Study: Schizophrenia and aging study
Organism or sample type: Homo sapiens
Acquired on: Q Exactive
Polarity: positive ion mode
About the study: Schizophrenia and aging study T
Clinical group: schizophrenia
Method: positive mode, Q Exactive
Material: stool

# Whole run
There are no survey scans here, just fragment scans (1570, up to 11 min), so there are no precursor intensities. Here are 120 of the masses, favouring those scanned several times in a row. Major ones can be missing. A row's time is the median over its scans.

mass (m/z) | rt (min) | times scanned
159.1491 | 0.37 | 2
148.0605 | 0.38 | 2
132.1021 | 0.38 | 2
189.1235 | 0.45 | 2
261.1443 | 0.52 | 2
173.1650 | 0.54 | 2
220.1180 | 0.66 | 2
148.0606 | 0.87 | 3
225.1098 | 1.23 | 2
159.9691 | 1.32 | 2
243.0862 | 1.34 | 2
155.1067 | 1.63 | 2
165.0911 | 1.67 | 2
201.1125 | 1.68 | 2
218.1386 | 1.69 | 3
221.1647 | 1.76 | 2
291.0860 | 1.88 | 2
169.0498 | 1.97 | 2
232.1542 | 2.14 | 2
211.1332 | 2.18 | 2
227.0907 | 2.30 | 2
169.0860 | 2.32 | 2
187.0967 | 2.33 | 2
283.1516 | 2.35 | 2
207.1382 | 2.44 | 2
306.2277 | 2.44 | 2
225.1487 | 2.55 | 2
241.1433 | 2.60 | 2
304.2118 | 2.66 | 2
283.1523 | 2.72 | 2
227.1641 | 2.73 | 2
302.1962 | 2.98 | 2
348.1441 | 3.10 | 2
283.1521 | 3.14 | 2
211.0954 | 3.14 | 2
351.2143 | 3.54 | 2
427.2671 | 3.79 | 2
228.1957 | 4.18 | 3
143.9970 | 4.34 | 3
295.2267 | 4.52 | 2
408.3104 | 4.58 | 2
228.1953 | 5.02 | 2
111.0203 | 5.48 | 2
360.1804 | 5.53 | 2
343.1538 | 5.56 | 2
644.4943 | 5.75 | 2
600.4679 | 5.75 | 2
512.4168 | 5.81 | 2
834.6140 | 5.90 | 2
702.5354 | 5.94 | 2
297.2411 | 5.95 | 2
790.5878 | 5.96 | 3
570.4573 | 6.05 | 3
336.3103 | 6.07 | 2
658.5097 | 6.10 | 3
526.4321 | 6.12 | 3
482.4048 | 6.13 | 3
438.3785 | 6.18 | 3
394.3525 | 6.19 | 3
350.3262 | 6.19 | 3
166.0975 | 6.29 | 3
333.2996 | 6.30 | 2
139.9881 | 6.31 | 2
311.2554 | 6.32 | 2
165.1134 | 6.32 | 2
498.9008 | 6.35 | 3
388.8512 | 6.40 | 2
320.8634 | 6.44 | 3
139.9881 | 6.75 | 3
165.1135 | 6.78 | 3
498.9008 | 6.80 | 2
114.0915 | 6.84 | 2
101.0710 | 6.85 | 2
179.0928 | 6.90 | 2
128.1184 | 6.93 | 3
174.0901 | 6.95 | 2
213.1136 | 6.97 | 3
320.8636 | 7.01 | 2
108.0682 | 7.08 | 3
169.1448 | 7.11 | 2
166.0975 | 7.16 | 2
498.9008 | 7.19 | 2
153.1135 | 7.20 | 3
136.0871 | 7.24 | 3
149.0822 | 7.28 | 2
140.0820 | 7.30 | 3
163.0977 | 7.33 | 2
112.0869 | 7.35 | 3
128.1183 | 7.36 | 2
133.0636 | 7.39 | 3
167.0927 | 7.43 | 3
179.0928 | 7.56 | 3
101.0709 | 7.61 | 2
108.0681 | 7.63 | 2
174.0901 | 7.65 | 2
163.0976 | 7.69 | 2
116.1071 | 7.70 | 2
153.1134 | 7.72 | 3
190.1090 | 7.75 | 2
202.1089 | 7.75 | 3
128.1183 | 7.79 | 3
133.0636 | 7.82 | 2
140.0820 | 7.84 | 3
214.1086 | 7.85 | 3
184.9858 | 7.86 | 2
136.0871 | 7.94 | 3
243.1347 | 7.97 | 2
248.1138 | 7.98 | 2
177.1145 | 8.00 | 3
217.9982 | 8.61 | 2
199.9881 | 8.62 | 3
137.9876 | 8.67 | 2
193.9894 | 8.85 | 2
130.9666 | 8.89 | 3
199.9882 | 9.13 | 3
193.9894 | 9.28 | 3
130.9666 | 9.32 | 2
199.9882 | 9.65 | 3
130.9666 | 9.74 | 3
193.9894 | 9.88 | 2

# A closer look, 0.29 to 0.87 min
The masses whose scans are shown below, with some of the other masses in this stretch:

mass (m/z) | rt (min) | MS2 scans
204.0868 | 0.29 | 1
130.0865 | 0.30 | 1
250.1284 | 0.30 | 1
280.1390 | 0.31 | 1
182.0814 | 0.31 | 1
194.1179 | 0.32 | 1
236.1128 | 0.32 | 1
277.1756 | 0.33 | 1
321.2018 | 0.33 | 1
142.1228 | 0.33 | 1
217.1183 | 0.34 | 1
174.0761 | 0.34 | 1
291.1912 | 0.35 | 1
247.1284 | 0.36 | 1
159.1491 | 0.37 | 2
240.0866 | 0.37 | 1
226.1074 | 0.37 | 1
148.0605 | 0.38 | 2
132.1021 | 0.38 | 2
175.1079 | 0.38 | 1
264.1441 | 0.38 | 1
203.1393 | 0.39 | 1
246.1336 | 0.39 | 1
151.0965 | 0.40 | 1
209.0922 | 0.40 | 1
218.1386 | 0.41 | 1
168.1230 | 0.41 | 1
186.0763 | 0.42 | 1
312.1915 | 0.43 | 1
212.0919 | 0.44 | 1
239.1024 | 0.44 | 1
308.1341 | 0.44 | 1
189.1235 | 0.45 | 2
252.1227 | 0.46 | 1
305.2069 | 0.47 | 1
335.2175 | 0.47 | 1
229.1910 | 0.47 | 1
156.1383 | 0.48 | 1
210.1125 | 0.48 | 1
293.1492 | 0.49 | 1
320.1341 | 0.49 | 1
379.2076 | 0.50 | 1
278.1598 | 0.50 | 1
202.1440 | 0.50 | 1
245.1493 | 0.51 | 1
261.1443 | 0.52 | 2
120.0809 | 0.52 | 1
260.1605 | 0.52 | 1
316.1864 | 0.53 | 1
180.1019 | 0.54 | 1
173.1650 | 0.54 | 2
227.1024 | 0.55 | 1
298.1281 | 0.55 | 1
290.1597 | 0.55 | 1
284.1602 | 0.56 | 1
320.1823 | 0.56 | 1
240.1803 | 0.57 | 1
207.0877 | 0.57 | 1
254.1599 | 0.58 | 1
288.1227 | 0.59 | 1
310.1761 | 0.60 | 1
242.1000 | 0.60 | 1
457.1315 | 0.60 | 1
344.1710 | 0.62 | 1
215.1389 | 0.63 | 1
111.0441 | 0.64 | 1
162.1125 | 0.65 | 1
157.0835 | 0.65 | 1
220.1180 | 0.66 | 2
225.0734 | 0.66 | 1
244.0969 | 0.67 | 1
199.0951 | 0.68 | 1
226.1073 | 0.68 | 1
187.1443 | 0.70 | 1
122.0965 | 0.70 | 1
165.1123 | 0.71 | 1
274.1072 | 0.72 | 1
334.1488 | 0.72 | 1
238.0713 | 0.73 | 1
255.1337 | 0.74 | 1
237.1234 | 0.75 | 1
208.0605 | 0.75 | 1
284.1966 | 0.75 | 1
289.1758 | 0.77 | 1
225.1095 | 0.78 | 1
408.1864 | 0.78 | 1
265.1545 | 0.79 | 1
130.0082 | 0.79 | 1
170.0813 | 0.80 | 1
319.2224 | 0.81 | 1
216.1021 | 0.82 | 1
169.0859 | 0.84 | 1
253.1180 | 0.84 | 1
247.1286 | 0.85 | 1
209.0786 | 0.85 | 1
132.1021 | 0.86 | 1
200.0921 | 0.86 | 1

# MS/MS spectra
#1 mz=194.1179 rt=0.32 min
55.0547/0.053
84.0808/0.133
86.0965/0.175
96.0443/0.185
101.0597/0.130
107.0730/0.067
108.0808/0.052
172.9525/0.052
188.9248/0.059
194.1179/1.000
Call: The ion is C11H16NO2+.
Peak formulas, by exact mass: 194.1179 = C11H16NO2+ (precursor) | 108.0808 = C7H10N+ | 107.0730 = C7H9N+• | 101.0597 = C5H9O2+ | 96.0443 = C5H6NO+ | 86.0965 = C5H12N+ | 84.0808 = C5H10N+ | 55.0547 = C4H7+

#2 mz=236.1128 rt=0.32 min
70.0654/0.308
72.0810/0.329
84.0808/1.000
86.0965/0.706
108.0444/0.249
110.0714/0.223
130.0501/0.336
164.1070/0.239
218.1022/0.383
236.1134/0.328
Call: C9H18NO6+; most likely C9H17NO6 as [M+H]+. No structure assigned.
Possible structures for C9H17NO6 [M+H]+ (probability): N-[3,4,5-trihydroxy-6-(hydroxymethyl)oxan-2-yl]propanamide, CCC(=O)NC1OC(CO)C(O)C(O)C1O, p=0.07 | CCC(=O)NC1C(O)OC(CO)C(O)C1O, p=0.05 | 2-amino-4,5,6-trihydroxy-3-(1-oxopropan-2-yloxy)hexanal, CC(C=O)OC(C(N)C=O)C(O)C(O)CO, p=0.03 | none of these, p=0.85
Peak formulas, by exact mass: 236.1134 = C9H18NO6+ (precursor) | 218.1022 = C9H16NO5+ | 130.0501 = C5H8NO3+ | 108.0444 = C6H6NO+ | 86.0965 = C5H12N+ | 84.0808 = C5H10N+ | 72.0810 = C4H10N+ | 70.0654 = C4H8N+

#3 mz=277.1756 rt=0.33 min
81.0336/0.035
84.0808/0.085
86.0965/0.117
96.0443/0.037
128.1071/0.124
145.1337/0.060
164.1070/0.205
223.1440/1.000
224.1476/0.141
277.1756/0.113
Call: C12H25N2O5+; most likely C12H24N2O5 as [M+H]+. No structure assigned. Class: Organooxygen compounds.
Possible structures for C12H24N2O5 [M+H]+ (probability): CC(=O)NCCCCCNCC(=O)C(O)C(O)CO (in silico), p=0.15 | CC(=O)NCCCCCNCC1(O)OCC(O)C1O (in silico), p=0.05 | none of these, p=0.80
Peak formulas, by exact mass: 277.1756 = C12H25N2O5+ (precursor) | 223.1440 = C12H19N2O2+ | 164.1070 = C10H14NO+ | 145.1337 = C7H17N2O+ | 128.1071 = C7H14NO+ | 86.0965 = C5H12N+ | 84.0808 = C5H10N+

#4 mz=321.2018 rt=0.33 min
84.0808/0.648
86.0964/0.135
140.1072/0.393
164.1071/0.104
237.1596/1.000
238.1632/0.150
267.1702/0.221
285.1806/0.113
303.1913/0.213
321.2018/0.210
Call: C14H29N2O6+; most likely C14H28N2O6 as [M+H]+. No structure assigned.
Possible structures for C14H28N2O6 [M+H]+ (probability): CCC(=O)NCCCCCNCC(=O)C(O)C(O)C(O)CO (in silico), p=0.20 | none of these, p=0.80
Peak formulas, by exact mass: 321.2018 = C14H29N2O6+ (precursor) | 303.1913 = C14H27N2O5+ | 285.1806 = C14H25N2O4+ | 267.1702 = C14H23N2O3+ | 237.1596 = C13H21N2O2+ | 164.1071 = C10H14NO+ | 140.1072 = C8H14NO+ | 86.0964 = C5H12N+ | 84.0808 = C5H10N+

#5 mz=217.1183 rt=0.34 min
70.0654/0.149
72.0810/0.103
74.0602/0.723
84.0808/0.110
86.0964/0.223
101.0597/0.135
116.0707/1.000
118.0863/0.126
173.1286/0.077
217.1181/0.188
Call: Tentative: H-thr-pro-oh (C9H16N2O4, [M+H]+), CC(O)C(N)C(=O)N1CCCC1C(=O)O, or a close isomer.
Peak formulas, by exact mass: 217.1181 = C9H17N2O4+ (precursor) | 116.0707 = C5H10NO2+ | 86.0964 = C5H12N+ | 84.0808 = C5H10N+ | 74.0602 = C3H8NO+ | 72.0810 = C4H10N+ | 70.0654 = C4H8N+

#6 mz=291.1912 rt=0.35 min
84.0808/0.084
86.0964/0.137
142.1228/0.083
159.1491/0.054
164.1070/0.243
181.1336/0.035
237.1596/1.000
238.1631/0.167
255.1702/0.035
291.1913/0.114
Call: Best ion formula, uncertain: C13H27N2O5+.
Possible structures for C13H26N2O5 [M+H]+ (probability): CCC(=O)NCCCCCNCC(=O)C(O)C(O)CO (in silico), p=0.13 | none of these, p=0.87
Peak formulas, by exact mass: 291.1913 = C13H27N2O5+ (precursor) | 237.1596 = C13H21N2O2+ | 164.1070 = C10H14NO+ | 159.1491 = C8H19N2O+ | 142.1228 = C8H16NO+ | 86.0964 = C5H12N+ | 84.0808 = C5H10N+

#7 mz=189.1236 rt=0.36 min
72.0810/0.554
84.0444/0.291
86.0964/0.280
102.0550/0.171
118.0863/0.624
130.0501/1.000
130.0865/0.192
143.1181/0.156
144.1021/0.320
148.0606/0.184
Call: C8H17N2O3+; most likely C8H16N2O3 as [M+H]+. No structure assigned. Class: Carboxylic acids and derivatives.
Possible structures for C8H16N2O3 [M+H]+ (probability): Ala-Val, CC(N)C(=O)NC(C(=O)O)C(C)C, p=0.15 | 2-(3-aminopropanoylamino)-3-methylbutanoic acid, CC(C)C(NC(=O)CCN)C(=O)O, p=0.04 | none of these, p=0.81
Peak formulas, by exact mass: 144.1021 = C7H14NO2+ | 143.1181 = C7H15N2O+ | 130.0865 = C6H12NO2+ | 130.0501 = C5H8NO3+ | 118.0863 = C5H12NO2+ | 102.0550 = C4H8NO2+ | 86.0964 = C5H12N+ | 84.0444 = C4H6NO+ | 72.0810 = C4H10N+

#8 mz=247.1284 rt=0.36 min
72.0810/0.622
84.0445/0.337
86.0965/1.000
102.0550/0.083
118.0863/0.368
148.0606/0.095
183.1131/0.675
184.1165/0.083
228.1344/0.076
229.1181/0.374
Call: C10H19N2O5+; most likely C10H18N2O5 as [M+H]+. No structure assigned. Class: Carboxylic acids and derivatives.
Possible structures for C10H18N2O5 [M+H]+ (probability): H-glu-val-oh, CC(C)C(NC(=O)C(N)CCC(=O)O)C(=O)O, p=0.49 | gamma-glutamylvaline, CC(C)C(NC(=O)CCC(N)C(=O)O)C(=O)O, p=0.09 | none of these, p=0.42
Peak formulas, by exact mass: 229.1181 = C10H17N2O4+ | 183.1131 = C9H15N2O2+ | 148.0606 = C5H10NO4+ | 118.0863 = C5H12NO2+ | 102.0550 = C4H8NO2+ | 86.0965 = C5H12N+ | 84.0445 = C4H6NO+ | 72.0810 = C4H10N+

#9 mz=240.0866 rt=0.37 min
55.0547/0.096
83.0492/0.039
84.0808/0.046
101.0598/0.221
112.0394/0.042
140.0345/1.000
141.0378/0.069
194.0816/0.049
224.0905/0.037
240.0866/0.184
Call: C11H14NO5+; most likely C11H13NO5 as [M+H]+. No structure assigned.
Peak formulas, by exact mass: 240.0866 = C11H14NO5+ (precursor) | 194.0816 = C10H12NO3+ | 140.0345 = C6H6NO3+ | 112.0394 = C5H6NO2+ | 101.0598 = C5H9O2+ | 84.0808 = C5H10N+ | 55.0547 = C4H7+

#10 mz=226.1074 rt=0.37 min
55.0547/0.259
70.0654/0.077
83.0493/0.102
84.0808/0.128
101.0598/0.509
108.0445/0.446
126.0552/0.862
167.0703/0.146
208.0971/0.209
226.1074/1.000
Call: C11H16NO4+; most likely C11H15NO4 as [M+H]+. No structure assigned.
Peak formulas, by exact mass: 226.1074 = C11H16NO4+ (precursor) | 208.0971 = C11H14NO3+ | 167.0703 = C9H11O3+ | 126.0552 = C6H8NO2+ | 108.0445 = C6H6NO+ | 101.0598 = C5H9O2+ | 84.0808 = C5H10N+ | 83.0493 = C5H7O+ | 70.0654 = C4H8N+ | 55.0547 = C4H7+

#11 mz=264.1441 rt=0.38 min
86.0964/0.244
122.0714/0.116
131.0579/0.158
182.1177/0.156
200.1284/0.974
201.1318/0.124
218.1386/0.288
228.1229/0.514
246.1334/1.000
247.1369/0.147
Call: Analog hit: a known compound | CC(C)CC(NC(C=O)C(O)C(O)C(O)CO)C(=O)O | [M+H]+ | delta -30.0106 | -CH2O. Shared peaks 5, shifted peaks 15. Likely C11H21NO6, observed as [M+H]+. The link is tentative.
Peak formulas, by exact mass: 246.1334 = C11H20NO5+ | 228.1229 = C11H18NO4+ | 218.1386 = C10H20NO4+ | 200.1284 = C10H18NO3+ | 182.1177 = C10H16NO2+ | 86.0964 = C5H12N+

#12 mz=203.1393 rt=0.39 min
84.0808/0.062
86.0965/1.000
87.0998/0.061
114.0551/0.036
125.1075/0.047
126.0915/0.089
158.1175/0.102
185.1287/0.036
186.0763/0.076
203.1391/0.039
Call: C9H19N2O3+; most likely C9H18N2O3 as [M+H]+. No structure assigned. Class: Carboxylic acids and derivatives.
Possible structures for C9H18N2O3 [M+H]+ (probability): Leu-ala, CC(C)CC(N)C(=O)NC(C)C(=O)O, p=0.22 | H-ile-ala-oh, CCC(C)C(N)C(=O)NC(C)C(=O)O, p=0.06 | none of these, p=0.72
Peak formulas, by exact mass: 203.1391 = C9H19N2O3+ (precursor) | 158.1175 = C8H16NO2+ | 126.0915 = C7H12NO+ | 125.1075 = C7H13N2+ | 86.0965 = C5H12N+ | 84.0808 = C5H10N+

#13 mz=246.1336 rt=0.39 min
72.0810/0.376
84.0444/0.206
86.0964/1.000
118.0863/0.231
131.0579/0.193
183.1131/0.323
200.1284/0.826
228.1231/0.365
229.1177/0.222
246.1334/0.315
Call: Elutes with scan 11, and the two masses fit one molecule, C11H21NO6, as [M+H]+ there and [M+H-H2O]+ here. That would make the ion C11H20NO5+.
Peak formulas, by exact mass: 246.1334 = C11H20NO5+ (precursor) | 228.1231 = C11H18NO4+ | 200.1284 = C10H18NO3+ | 118.0863 = C5H12NO2+ | 86.0964 = C5H12N+ | 84.0444 = C4H6NO+ | 72.0810 = C4H10N+

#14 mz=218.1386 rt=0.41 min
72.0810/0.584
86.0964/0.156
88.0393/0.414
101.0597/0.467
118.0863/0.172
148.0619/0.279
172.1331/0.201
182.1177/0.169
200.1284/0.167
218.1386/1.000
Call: The ion is C10H20NO4+.
Peak formulas, by exact mass: 218.1386 = C10H20NO4+ (precursor) | 200.1284 = C10H18NO3+ | 182.1177 = C10H16NO2+ | 172.1331 = C9H18NO2+ | 118.0863 = C5H12NO2+ | 101.0597 = C5H9O2+ | 88.0393 = C3H6NO2+ | 86.0964 = C5H12N+ | 72.0810 = C4H10N+

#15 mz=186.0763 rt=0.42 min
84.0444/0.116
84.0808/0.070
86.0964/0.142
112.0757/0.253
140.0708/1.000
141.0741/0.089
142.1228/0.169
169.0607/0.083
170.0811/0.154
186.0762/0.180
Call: The ion is C8H12NO4+.
Possible structures for C8H11NO4 [M+H]+ (probability): 1-(2-oxopropanoyl)pyrrolidine-2-carboxylic acid, CC(=O)C(=O)N1CCCC1C(=O)O, p=0.23 | none of these, p=0.77
Peak formulas, by exact mass: 186.0762 = C8H12NO4+ (precursor) | 140.0708 = C7H10NO2+ | 112.0757 = C6H10NO+ | 86.0964 = C5H12N+ | 84.0808 = C5H10N+ | 84.0444 = C4H6NO+

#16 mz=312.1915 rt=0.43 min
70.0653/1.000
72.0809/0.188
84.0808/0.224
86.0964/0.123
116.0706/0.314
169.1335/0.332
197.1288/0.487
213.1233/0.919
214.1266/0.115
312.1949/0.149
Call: Tentative: Val-pro-pro (C15H25N3O4, [M+H]+), CC(C)C(N)C(=O)N1CCCC1C(=O)N1CCCC1C(=O)O, or a close isomer.
Peak formulas, by exact mass: 312.1949 = C15H26N3O4+ (precursor) | 213.1233 = C10H17N2O3+ | 197.1288 = C10H17N2O2+ | 169.1335 = C9H17N2O+ | 116.0706 = C5H10NO2+ | 72.0809 = C4H10N+ | 70.0653 = C4H8N+

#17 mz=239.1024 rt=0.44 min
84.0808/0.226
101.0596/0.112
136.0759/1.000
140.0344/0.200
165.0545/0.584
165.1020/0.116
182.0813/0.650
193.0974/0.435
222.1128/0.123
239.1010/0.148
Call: Formula C11H14N2O4, ion [M+H]+. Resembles Gly-Tyr (O=C(CN)NC(Cc1ccc(O)cc1)C(=O)O) but not peak for peak; possibly an isomer. Belongs to Organic acids and derivatives / Carboxylic acids and derivatives.
Peak formulas, by exact mass: 239.1010 = C11H15N2O4+ (precursor) | 193.0974 = C10H13N2O2+ | 182.0813 = C9H12NO3+ | 165.0545 = C9H9O3+ | 140.0344 = C6H6NO3+ | 136.0759 = C8H10NO+ | 84.0808 = C5H10N+

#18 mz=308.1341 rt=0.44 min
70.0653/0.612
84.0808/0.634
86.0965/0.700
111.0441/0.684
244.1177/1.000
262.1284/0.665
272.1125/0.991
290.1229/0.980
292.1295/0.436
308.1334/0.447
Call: C12H22NO8+; most likely C12H21NO8 as [M+H]+. No structure assigned. Class: Carboxylic acids and derivatives.
Peak formulas, by exact mass: 308.1334 = C12H22NO8+ (precursor) | 290.1229 = C12H20NO7+ | 272.1125 = C12H18NO6+ | 262.1284 = C11H20NO6+ | 244.1177 = C11H18NO5+ | 111.0441 = C6H7O2+ | 86.0965 = C5H12N+ | 84.0808 = C5H10N+ | 70.0653 = C4H8N+

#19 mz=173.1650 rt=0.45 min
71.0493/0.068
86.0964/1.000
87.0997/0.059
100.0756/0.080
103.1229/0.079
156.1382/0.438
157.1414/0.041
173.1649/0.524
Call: C9H21N2O+; most likely C9H20N2O as [M+H]+. No structure assigned.
Possible structures for C9H20N2O [M+H]+ (probability): N-(5-aminopentyl)butanamide, CCCC(=O)NCCCCCN (in silico), p=0.11 | N-(5-aminopentyl)-2-methylpropanamide, CC(C)C(=O)NCCCCCN, p=0.05 | none of these, p=0.84
Peak formulas, by exact mass: 173.1649 = C9H21N2O+ (precursor) | 156.1382 = C9H18NO+ | 103.1229 = C5H15N2+ | 100.0756 = C5H10NO+ | 86.0964 = C5H12N+ | 71.0493 = C4H7O+

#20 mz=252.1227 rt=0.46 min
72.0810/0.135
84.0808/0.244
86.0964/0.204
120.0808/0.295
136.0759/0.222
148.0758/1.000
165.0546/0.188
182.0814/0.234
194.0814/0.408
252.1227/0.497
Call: C13H18NO4+; most likely C13H17NO4 as [M+H]+. No structure assigned. Class: Carboxylic acids and derivatives.
Possible structures for C13H17NO4 [M+H]+ (probability): N-(3-Oxobutyl)-tyrosine, CC(=O)CCNC(Cc1ccc(O)cc1)C(=O)O, p=0.15 | Tyr-C4:0, CCCC(=O)NC(Cc1ccc(O)cc1)C(=O)O, p=0.05 | none of these, p=0.80
Peak formulas, by exact mass: 252.1227 = C13H18NO4+ (precursor) | 194.0814 = C10H12NO3+ | 182.0814 = C9H12NO3+ | 165.0546 = C9H9O3+ | 148.0758 = C9H10NO+ | 136.0759 = C8H10NO+ | 120.0808 = C8H10N+ | 86.0964 = C5H12N+ | 84.0808 = C5H10N+ | 72.0810 = C4H10N+

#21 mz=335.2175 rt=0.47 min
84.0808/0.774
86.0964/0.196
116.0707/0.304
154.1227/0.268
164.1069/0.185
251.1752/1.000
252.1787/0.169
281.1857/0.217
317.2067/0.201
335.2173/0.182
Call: C15H31N2O6+; most likely C15H30N2O6 as [M+H]+. No structure assigned.
Possible structures for C15H30N2O6 [M+H]+ (probability): CCCC(=O)NCCCCCNCC(=O)C(O)C(O)C(O)CO (in silico), p=0.11 | none of these, p=0.89
Peak formulas, by exact mass: 335.2173 = C15H31N2O6+ (precursor) | 317.2067 = C15H29N2O5+ | 281.1857 = C15H25N2O3+ | 251.1752 = C14H23N2O2+ | 164.1069 = C10H14NO+ | 154.1227 = C9H16NO+ | 116.0707 = C5H10NO2+ | 86.0964 = C5H12N+ | 84.0808 = C5H10N+

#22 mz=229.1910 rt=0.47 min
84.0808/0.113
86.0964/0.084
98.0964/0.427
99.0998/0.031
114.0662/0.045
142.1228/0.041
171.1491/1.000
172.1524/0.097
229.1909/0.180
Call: C12H25N2O2+; most likely C12H24N2O2 as [M+H]+. No structure assigned.
Peak formulas, by exact mass: 229.1909 = C12H25N2O2+ (precursor) | 171.1491 = C9H19N2O+ | 142.1228 = C8H16NO+ | 98.0964 = C6H12N+ | 86.0964 = C5H12N+ | 84.0808 = C5H10N+

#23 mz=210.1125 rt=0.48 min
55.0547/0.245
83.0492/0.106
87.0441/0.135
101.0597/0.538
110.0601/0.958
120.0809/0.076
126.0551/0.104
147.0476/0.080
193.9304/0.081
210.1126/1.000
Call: The ion is C11H16NO3+.
Possible structures for C11H15NO3 [M+H]+ (probability): 5-(4-methyl-2-oxo-1-pyridinyl)pentanoic acid, Cc1ccn(CCCCC(=O)O)c(=O)c1, p=0.06 | 5-(3-methyl-2-oxo-1-pyridinyl)pentanoic acid, Cc1cccn(CCCCC(=O)O)c1=O, p=0.04 | none of these, p=0.90
Peak formulas, by exact mass: 210.1126 = C11H16NO3+ (precursor) | 126.0551 = C6H8NO2+ | 120.0809 = C8H10N+ | 110.0601 = C6H8NO+ | 101.0597 = C5H9O2+ | 87.0441 = C4H7O2+ | 83.0492 = C5H7O+ | 55.0547 = C4H7+

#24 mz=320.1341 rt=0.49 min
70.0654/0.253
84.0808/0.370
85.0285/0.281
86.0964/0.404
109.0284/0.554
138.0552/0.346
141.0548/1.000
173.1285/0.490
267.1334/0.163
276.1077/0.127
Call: The ion is C13H22NO8+. Class: Organooxygen compounds.
Peak formulas, by exact mass: 276.1077 = C11H18NO7+ | 141.0548 = C7H9O3+ | 109.0284 = C6H5O2+ | 85.0285 = C4H5O2+

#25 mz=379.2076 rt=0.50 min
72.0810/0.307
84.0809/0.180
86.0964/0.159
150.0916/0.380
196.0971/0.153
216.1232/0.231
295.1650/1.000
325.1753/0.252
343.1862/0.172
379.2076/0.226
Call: C16H31N2O8+; most likely C16H30N2O8 as [M+H]+. No structure assigned. Class: Carboxylic acids and derivatives.
Possible structures for C16H30N2O8 [M+H]+ (probability): CC(C)C(NC(=O)C(NCC(=O)C(O)C(O)C(O)CO)C(C)C)C(=O)O (in silico), p=0.12 | CC(C)C(NC(=O)C(NCC1(O)OC(CO)C(O)C1O)C(C)C)C(=O)O (in silico), p=0.04 | none of these, p=0.84
Peak formulas, by exact mass: 379.2076 = C16H31N2O8+ (precursor) | 343.1862 = C16H27N2O6+ | 325.1753 = C16H25N2O5+ | 295.1650 = C15H23N2O4+ | 216.1232 = C10H18NO4+ | 196.0971 = C10H14NO3+ | 150.0916 = C9H12NO+ | 86.0964 = C5H12N+ | 84.0809 = C5H10N+ | 72.0810 = C4H10N+

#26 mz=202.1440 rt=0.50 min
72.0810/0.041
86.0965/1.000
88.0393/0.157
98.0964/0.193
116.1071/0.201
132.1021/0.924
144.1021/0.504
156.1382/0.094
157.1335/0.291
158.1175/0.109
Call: Level 3: related to the [M+H]+ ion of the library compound, CCC(=O)NC(CC(C)C)C(=O)O, with +CH2 (+14.0157 Da). 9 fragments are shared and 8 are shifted. Formula C10H19NO3, [M+H]+. Treat the relationship as a lead only.
Peak formulas, by exact mass: 158.1175 = C8H16NO2+ | 156.1382 = C9H18NO+ | 144.1021 = C7H14NO2+ | 132.1021 = C6H14NO2+ | 116.1071 = C6H14NO+ | 98.0964 = C6H12N+ | 88.0393 = C3H6NO2+ | 86.0965 = C5H12N+

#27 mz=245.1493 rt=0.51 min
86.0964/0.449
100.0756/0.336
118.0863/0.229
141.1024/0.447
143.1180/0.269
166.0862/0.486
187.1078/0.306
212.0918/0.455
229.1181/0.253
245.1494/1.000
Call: The ion is C11H21N2O4+.
Peak formulas, by exact mass: 245.1494 = C11H21N2O4+ (precursor) | 229.1181 = C10H17N2O4+ | 187.1078 = C8H15N2O3+ | 166.0862 = C9H12NO2+ | 143.1180 = C7H15N2O+ | 141.1024 = C7H13N2O+ | 118.0863 = C5H12NO2+ | 100.0756 = C5H10NO+ | 86.0964 = C5H12N+

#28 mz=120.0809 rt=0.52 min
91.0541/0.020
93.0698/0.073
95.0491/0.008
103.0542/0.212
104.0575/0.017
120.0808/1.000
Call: The ion is C8H10N+.
Peak formulas, by exact mass: 120.0808 = C8H10N+ (precursor) | 103.0542 = C8H7+ | 93.0698 = C7H9+ | 91.0541 = C7H7+

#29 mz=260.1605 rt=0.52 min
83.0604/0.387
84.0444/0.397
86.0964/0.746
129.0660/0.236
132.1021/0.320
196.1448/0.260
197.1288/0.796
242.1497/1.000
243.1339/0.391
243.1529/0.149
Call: C11H22N3O4+; most likely C11H21N3O4 as [M+H]+. No structure assigned. Class: Carboxylic acids and derivatives.
Possible structures for C11H21N3O4 [M+H]+ (probability): Gln-Ile, CCC(C)C(NC(=O)C(N)CCC(N)=O)C(=O)O, p=0.10 | Gln-Leu, CC(C)CC(NC(=O)C(N)CCC(N)=O)C(=O)O, p=0.06 | none of these, p=0.84
Peak formulas, by exact mass: 243.1339 = C11H19N2O4+ | 242.1497 = C11H20N3O3+ | 197.1288 = C10H17N2O2+ | 196.1448 = C10H18N3O+ | 132.1021 = C6H14NO2+ | 129.0660 = C5H9N2O2+ | 86.0964 = C5H12N+ | 84.0444 = C4H6NO+ | 83.0604 = C4H7N2+

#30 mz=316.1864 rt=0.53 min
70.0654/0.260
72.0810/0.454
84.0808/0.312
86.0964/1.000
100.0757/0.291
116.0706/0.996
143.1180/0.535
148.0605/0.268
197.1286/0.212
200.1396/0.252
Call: C14H26N3O5+; most likely C14H25N3O5 as [M+H]+. No structure assigned.
Possible structures for C14H25N3O5 [M+H]+ (probability): Leu-Ser-Pro, CC(C)CC(N)C(=O)NC(CO)C(=O)N1CCCC1C(=O)O, p=0.07 | Thr-Val-Pro, CC(C)C(NC(=O)C(N)C(C)O)C(=O)N1CCCC1C(=O)O, p=0.04 | Ser-Ile-Pro, CCC(C)C(NC(=O)C(N)CO)C(=O)N1CCCC1C(=O)O, p=0.04 | Val-Thr-Pro, CC(C)C(N)C(=O)NC(C(=O)N1CCCC1C(=O)O)C(C)O, p=0.04 | Ser-Leu-Pro, CC(C)CC(NC(=O)C(N)CO)C(=O)N1CCCC1C(=O)O, p=0.03 | none of these, p=0.78
Peak formulas, by exact mass: 200.1396 = C9H18N3O2+ | 197.1286 = C10H17N2O2+ | 148.0605 = C5H10NO4+ | 143.1180 = C7H15N2O+ | 116.0706 = C5H10NO2+ | 100.0757 = C5H10NO+ | 86.0964 = C5H12N+ | 84.0808 = C5H10N+ | 72.0810 = C4H10N+ | 70.0654 = C4H8N+

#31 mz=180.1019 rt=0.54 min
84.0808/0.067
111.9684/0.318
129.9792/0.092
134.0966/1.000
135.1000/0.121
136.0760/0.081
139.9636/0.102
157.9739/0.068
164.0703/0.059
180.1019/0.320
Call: C10H14NO2+; most likely C10H13NO2 as [M+H]+. No structure assigned.
Possible structures for C10H13NO2 [M+H]+ (probability): N-Methylphenylalanine, CNC(Cc1ccccc1)C(=O)O, p=0.11 | none of these, p=0.89
Peak formulas, by exact mass: 180.1019 = C10H14NO2+ (precursor) | 164.0703 = C9H10NO2+ | 136.0760 = C8H10NO+ | 134.0966 = C9H12N+ | 84.0808 = C5H10N+

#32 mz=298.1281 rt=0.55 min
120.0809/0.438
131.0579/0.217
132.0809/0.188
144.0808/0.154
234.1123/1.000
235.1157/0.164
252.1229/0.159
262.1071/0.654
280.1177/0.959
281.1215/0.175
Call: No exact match. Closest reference: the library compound, O=CC(NC(Cc1ccccc1)C(=O)O)C(O)C(O)C(O)CO ([M+H]+ 328.1391), shifted by -30.0106 (-CH2O). (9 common, 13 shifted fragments) That gives C14H19NO6 ([M+H]+). The link is tentative.
Peak formulas, by exact mass: 280.1177 = C14H18NO5+ | 262.1071 = C14H16NO4+ | 252.1229 = C13H18NO4+ | 234.1123 = C13H16NO3+ | 144.0808 = C10H10N+ | 132.0809 = C9H10N+ | 120.0809 = C8H10N+

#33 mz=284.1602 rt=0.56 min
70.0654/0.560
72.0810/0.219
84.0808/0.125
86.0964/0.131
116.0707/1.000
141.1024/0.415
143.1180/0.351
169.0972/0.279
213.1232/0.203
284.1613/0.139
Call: C13H22N3O4+; most likely C13H21N3O4 as [M+H]+. No structure assigned.
Possible structures for C13H21N3O4 [M+H]+ (probability): Ala-Pro-Pro, CC(N)C(=O)N1CCCC1C(=O)N1CCCC1C(=O)O, p=0.24 | Pro-Ala-Pro, CC(NC(=O)C1CCCN1)C(=O)N1CCCC1C(=O)O, p=0.11 | none of these, p=0.65
Peak formulas, by exact mass: 284.1613 = C13H22N3O4+ (precursor) | 213.1232 = C10H17N2O3+ | 169.0972 = C8H13N2O2+ | 143.1180 = C7H15N2O+ | 141.1024 = C7H13N2O+ | 116.0707 = C5H10NO2+ | 86.0964 = C5H12N+ | 84.0808 = C5H10N+ | 72.0810 = C4H10N+ | 70.0654 = C4H8N+

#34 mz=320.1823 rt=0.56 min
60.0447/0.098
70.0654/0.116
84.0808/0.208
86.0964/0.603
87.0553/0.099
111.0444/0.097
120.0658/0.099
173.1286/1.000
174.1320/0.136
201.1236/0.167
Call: C13H26N3O6+; most likely C13H25N3O6 as [M+H]+. No structure assigned.
Peak formulas, by exact mass: 201.1236 = C9H17N2O3+ | 173.1286 = C8H17N2O2+ | 120.0658 = C4H10NO3+ | 111.0444 = C6H7O2+ | 87.0553 = C3H7N2O+ | 86.0964 = C5H12N+ | 84.0808 = C5H10N+ | 70.0654 = C4H8N+ | 60.0447 = C2H6NO+

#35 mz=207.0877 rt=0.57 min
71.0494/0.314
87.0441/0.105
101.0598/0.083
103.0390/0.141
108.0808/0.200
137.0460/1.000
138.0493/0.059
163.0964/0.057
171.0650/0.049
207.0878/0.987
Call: C9H11N4O2+; most likely C9H10N4O2 as [M+H]+. No structure assigned. Class: Imidazopyrimidines.
Peak formulas, by exact mass: 207.0878 = C9H11N4O2+ (precursor) | 137.0460 = C5H5N4O+ | 108.0808 = C7H10N+ | 101.0598 = C5H9O2+ | 87.0441 = C4H7O2+ | 71.0494 = C4H7O+

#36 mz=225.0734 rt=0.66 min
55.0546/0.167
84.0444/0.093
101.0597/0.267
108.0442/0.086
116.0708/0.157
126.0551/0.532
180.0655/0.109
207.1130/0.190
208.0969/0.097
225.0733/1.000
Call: Small ions: 116.0708 C5H10NO2+, 108.0442 C6H6NO+, 101.0597 C5H9O2+, 84.0444 C4H6NO+, 55.0546 C4H7+. Often a marker: 84.0444 (glutamate or glutamine fragment); isomers are possible.

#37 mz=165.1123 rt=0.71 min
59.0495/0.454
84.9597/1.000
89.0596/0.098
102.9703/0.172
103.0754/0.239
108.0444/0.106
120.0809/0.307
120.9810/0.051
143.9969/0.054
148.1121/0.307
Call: Small ions: 120.0809 C8H10N+, 103.0754 C5H11O2+, 89.0596 C4H9O2+, 59.0495 C3H7O+. Often a marker: 120.0809 (phenylalanine immonium); isomers are possible.

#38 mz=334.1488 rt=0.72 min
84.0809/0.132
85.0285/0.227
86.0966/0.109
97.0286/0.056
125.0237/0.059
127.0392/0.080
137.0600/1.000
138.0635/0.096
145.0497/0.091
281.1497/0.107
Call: Likely 2-Hydroxy-4-(2-hydroxyethyl)phenyl-beta-D-glucopyranoside, OCCc1ccc(OC2OC(CO)C(O)C(O)C2O)c(O)c1 or a close isomer (C14H20O8, [M+NH4]+). Class: Organooxygen compounds.
Possible structures for C14H20O8 [M+NH4]+ (probability): 2-Hydroxy-4-(2-hydroxyethyl)phenyl-beta-D-glucopyranoside, OCCc1ccc(OC2OC(CO)C(O)C(O)C2O)c(O)c1, p=0.10 | Hydroxytyrosol 1-O-glucoside, OCC1OC(OCCc2ccc(O)c(O)c2)C(O)C(O)C1O, p=0.08 | Cimidahurinine, OCCc1ccc(O)c(OC2OC(CO)C(O)C(O)C2O)c1, p=0.05 | none of these, p=0.77
Peak formulas, by exact mass: 145.0497 = C6H9O4+ | 137.0600 = C8H9O2+ | 127.0392 = C6H7O3+ | 125.0237 = C6H5O3+ | 97.0286 = C5H5O2+ | 85.0285 = C4H5O2+

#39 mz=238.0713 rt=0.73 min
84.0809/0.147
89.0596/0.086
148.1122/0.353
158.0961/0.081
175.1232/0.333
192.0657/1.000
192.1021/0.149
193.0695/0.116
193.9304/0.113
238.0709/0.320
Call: C11H12NO5+; most likely C11H11NO5 as [M+H]+. No structure assigned.

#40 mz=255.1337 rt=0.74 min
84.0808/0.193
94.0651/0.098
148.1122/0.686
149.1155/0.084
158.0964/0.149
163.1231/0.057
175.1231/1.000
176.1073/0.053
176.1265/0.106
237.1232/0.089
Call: Tentatively pyrraline, NC(CCCCn1c(C=O)ccc1CO)C(=O)O (C12H18N2O4, [M+H]+). Class: Carboxylic acids and derivatives.
Possible structures for C12H18N2O4 [M+H]+ (probability): pyrraline, NC(CCCCn1c(C=O)ccc1CO)C(=O)O, p=0.69 | NC(CCCCc1cc(CO)[nH]c1C=O)C(=O)O, p=0.04 | none of these, p=0.27
Peak formulas, by exact mass: 237.1232 = C12H17N2O3+ | 176.1073 = C11H14NO+ | 175.1231 = C11H15N2+ | 163.1231 = C10H15N2+ | 158.0964 = C11H12N+ | 148.1122 = C10H14N+ | 94.0651 = C6H8N+ | 84.0808 = C5H10N+

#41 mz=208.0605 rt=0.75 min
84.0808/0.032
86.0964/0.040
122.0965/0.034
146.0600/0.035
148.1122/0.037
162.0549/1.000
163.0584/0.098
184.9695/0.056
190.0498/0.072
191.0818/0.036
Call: C10H10NO4+; most likely C10H9NO4 as [M+H]+. No structure assigned.
Peak formulas, by exact mass: 190.0498 = C10H8NO3+ | 162.0549 = C9H8NO2+

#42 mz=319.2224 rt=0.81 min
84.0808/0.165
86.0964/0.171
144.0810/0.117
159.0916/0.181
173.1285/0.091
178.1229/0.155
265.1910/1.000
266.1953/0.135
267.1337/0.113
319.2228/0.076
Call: Precursor loses 3 H2O to 265.1910. Formula candidates: C15H31N2O5+ 0.75. If right, neutral C15H30N2O5, [M+H]+. Assuming C15H31N2O5+: fragments: 265.1910 C15H25N2O2+, 173.1285 C8H17N2O2+, 159.0916 C10H11N2+, 144.0810 C10H10N+, 86.0964 C5H12N+, 84.0808 C5H10N+.

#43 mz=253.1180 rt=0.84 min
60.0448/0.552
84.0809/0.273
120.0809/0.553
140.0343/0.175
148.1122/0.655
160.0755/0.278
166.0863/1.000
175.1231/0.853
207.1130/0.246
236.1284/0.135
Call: Likely Ser-phe, NC(CO)C(=O)NC(Cc1ccccc1)C(=O)O or a close isomer (C12H16N2O4, [M+H]+). Class: Carboxylic acids and derivatives.
Peak formulas, by exact mass: 207.1130 = C11H15N2O2+ | 175.1231 = C11H15N2+ | 166.0863 = C9H12NO2+ | 160.0755 = C10H10NO+ | 148.1122 = C10H14N+ | 140.0343 = C6H6NO3+ | 120.0809 = C8H10N+ | 84.0809 = C5H10N+ | 60.0448 = C2H6NO+

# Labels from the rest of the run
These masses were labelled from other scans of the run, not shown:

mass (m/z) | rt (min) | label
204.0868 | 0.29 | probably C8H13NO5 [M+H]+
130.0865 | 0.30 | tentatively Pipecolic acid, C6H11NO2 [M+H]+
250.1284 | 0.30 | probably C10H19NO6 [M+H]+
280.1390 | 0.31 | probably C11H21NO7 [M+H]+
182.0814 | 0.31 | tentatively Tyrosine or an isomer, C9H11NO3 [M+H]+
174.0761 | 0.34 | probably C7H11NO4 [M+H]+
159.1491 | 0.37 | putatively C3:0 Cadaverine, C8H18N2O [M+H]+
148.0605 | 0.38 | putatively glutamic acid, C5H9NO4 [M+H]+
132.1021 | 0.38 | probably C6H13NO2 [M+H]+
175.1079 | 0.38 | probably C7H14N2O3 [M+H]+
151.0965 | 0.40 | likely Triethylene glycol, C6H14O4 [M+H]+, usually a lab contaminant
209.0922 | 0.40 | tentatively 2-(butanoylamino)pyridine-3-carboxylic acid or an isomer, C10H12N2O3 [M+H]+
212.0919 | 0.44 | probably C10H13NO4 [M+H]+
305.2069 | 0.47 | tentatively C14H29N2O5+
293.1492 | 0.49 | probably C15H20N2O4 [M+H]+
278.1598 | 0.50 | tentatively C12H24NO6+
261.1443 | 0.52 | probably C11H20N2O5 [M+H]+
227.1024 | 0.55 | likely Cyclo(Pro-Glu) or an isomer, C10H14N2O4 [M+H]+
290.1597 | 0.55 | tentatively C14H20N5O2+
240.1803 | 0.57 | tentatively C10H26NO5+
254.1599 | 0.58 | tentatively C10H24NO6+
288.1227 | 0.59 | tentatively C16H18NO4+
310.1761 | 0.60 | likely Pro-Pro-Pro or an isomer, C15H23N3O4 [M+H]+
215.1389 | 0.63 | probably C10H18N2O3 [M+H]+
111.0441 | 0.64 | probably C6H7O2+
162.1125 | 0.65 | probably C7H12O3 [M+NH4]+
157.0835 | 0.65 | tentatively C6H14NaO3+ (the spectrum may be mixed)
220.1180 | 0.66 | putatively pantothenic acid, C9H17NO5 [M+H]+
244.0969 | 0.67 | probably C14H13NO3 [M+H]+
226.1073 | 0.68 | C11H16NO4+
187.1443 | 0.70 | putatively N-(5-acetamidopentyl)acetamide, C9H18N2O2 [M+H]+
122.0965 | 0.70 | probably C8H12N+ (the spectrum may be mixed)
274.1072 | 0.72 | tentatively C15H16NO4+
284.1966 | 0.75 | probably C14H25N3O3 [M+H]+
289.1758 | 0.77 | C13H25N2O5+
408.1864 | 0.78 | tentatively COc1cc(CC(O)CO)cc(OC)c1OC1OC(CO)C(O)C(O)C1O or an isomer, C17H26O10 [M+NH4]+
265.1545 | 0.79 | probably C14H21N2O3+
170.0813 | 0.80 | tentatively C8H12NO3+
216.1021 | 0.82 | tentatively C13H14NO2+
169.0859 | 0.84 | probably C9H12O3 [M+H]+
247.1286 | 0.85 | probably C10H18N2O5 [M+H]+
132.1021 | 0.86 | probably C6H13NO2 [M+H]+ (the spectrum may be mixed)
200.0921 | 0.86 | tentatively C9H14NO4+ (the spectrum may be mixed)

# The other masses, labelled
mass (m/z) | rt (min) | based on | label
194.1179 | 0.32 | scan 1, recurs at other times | C11H16NO2+ (perhaps background, or a peak's tail)
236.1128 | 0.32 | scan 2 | probably C9H17NO6 [M+H]+
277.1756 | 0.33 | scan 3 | probably C12H24N2O5 [M+H]+
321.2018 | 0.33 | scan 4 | probably C14H28N2O6 [M+H]+
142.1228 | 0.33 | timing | probably [M+H-NH3]+ of the molecule that gives 159.1491 (putatively C3:0 Cadaverine)
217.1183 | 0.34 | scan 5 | tentatively H-thr-pro-oh or an isomer, C9H16N2O4 [M+H]+
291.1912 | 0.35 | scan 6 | tentatively C13H27N2O5+
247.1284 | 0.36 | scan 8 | probably C10H18N2O5 [M+H]+
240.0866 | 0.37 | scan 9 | probably C11H13NO5 [M+H]+
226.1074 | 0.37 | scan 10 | probably C11H15NO4 [M+H]+
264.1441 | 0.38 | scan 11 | probably C11H21NO6 [M+H]+
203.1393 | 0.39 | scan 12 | probably C9H18N2O3 [M+H]+
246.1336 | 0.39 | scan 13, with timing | probably [M+H-H2O]+ of the molecule that gives 264.1441 (C11H21NO6)
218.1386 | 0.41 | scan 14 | C10H20NO4+
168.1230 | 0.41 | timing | probably [M+NH4]+ of the molecule that gives 151.0965 (likely Triethylene glycol), usually a lab contaminant
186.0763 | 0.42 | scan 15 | C8H12NO4+
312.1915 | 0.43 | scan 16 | tentatively Val-pro-pro or an isomer, C15H25N3O4 [M+H]+
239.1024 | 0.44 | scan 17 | tentatively Gly-Tyr or an isomer, C11H14N2O4 [M+H]+
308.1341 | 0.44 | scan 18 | probably C12H21NO8 [M+H]+
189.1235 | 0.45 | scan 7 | probably C8H16N2O3 [M+H]+
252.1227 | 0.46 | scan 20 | probably C13H17NO4 [M+H]+
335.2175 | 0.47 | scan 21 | probably C15H30N2O6 [M+H]+
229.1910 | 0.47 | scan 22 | probably C12H24N2O2 [M+H]+
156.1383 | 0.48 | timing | probably [M+H-NH3]+ of the molecule that gives 173.1650 (C9H20N2O)
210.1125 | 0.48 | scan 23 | C11H16NO3+
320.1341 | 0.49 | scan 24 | C13H22NO8+
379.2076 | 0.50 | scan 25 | probably C16H30N2O8 [M+H]+
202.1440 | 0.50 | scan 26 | probably C10H19NO3 [M+H]+
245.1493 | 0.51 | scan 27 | C11H21N2O4+
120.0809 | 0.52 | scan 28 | C8H10N+
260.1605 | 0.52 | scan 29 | probably C11H21N3O4 [M+H]+
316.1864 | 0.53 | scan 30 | probably C14H25N3O5 [M+H]+
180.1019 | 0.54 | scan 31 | probably C10H13NO2 [M+H]+
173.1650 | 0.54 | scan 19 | probably C9H20N2O [M+H]+
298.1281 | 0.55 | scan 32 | probably C14H19NO6 [M+H]+
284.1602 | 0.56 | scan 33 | probably C13H21N3O4 [M+H]+
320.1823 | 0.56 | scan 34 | probably C13H25N3O6 [M+H]+
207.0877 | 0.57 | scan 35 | probably C9H10N4O2 [M+H]+
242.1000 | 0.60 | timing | probably [M+Na]+ of the molecule that gives 220.1180 (putatively pantothenic acid)
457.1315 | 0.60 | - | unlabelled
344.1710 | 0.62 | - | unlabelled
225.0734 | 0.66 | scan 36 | unlabelled
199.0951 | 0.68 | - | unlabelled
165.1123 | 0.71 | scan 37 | unlabelled
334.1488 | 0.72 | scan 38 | likely 2-Hydroxy-4-(2-hydroxyethyl)phenyl-beta-D-glucopyranoside or an isomer, C14H20O8 [M+NH4]+
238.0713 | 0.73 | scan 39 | probably C11H11NO5 [M+H]+
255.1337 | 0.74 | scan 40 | tentatively pyrraline, C12H18N2O4 [M+H]+
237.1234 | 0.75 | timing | probably [M+H-H2O]+ of the molecule that gives 255.1337 (tentatively pyrraline)
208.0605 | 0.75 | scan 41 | probably C10H9NO4 [M+H]+
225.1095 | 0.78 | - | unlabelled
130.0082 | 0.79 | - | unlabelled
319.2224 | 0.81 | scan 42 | unlabelled
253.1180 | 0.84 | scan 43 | likely Ser-phe or an isomer, C12H16N2O4 [M+H]+
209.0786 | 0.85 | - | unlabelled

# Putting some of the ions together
- At 0.37 min, 2 masses probably come from one molecule, putatively C3:0 Cadaverine (C8H18N2O): 159.1491 [M+H]+ and 142.1228 [M+H-NH3]+.
- At 0.38 min, 2 masses probably come from one molecule, C11H21NO6: 264.1441 [M+H]+ and 246.1336 [M+H-H2O]+.
- At 0.40 min, 2 masses probably come from one molecule, likely Triethylene glycol (C6H14O4), usually a lab contaminant: 151.0965 [M+H]+ and 168.1230 [M+NH4]+.
- At 0.54 min, 2 masses probably come from one molecule, C9H20N2O: 173.1650 [M+H]+ and 156.1383 [M+H-NH3]+.
- At 0.66 min, 2 masses probably come from one molecule, putatively pantothenic acid (C9H17NO5): 220.1180 [M+H]+ and 242.1000 [M+Na]+.
- At 0.74 min, 2 masses probably come from one molecule, tentatively pyrraline (C12H18N2O4): 255.1337 [M+H]+ and 237.1234 [M+H-H2O]+.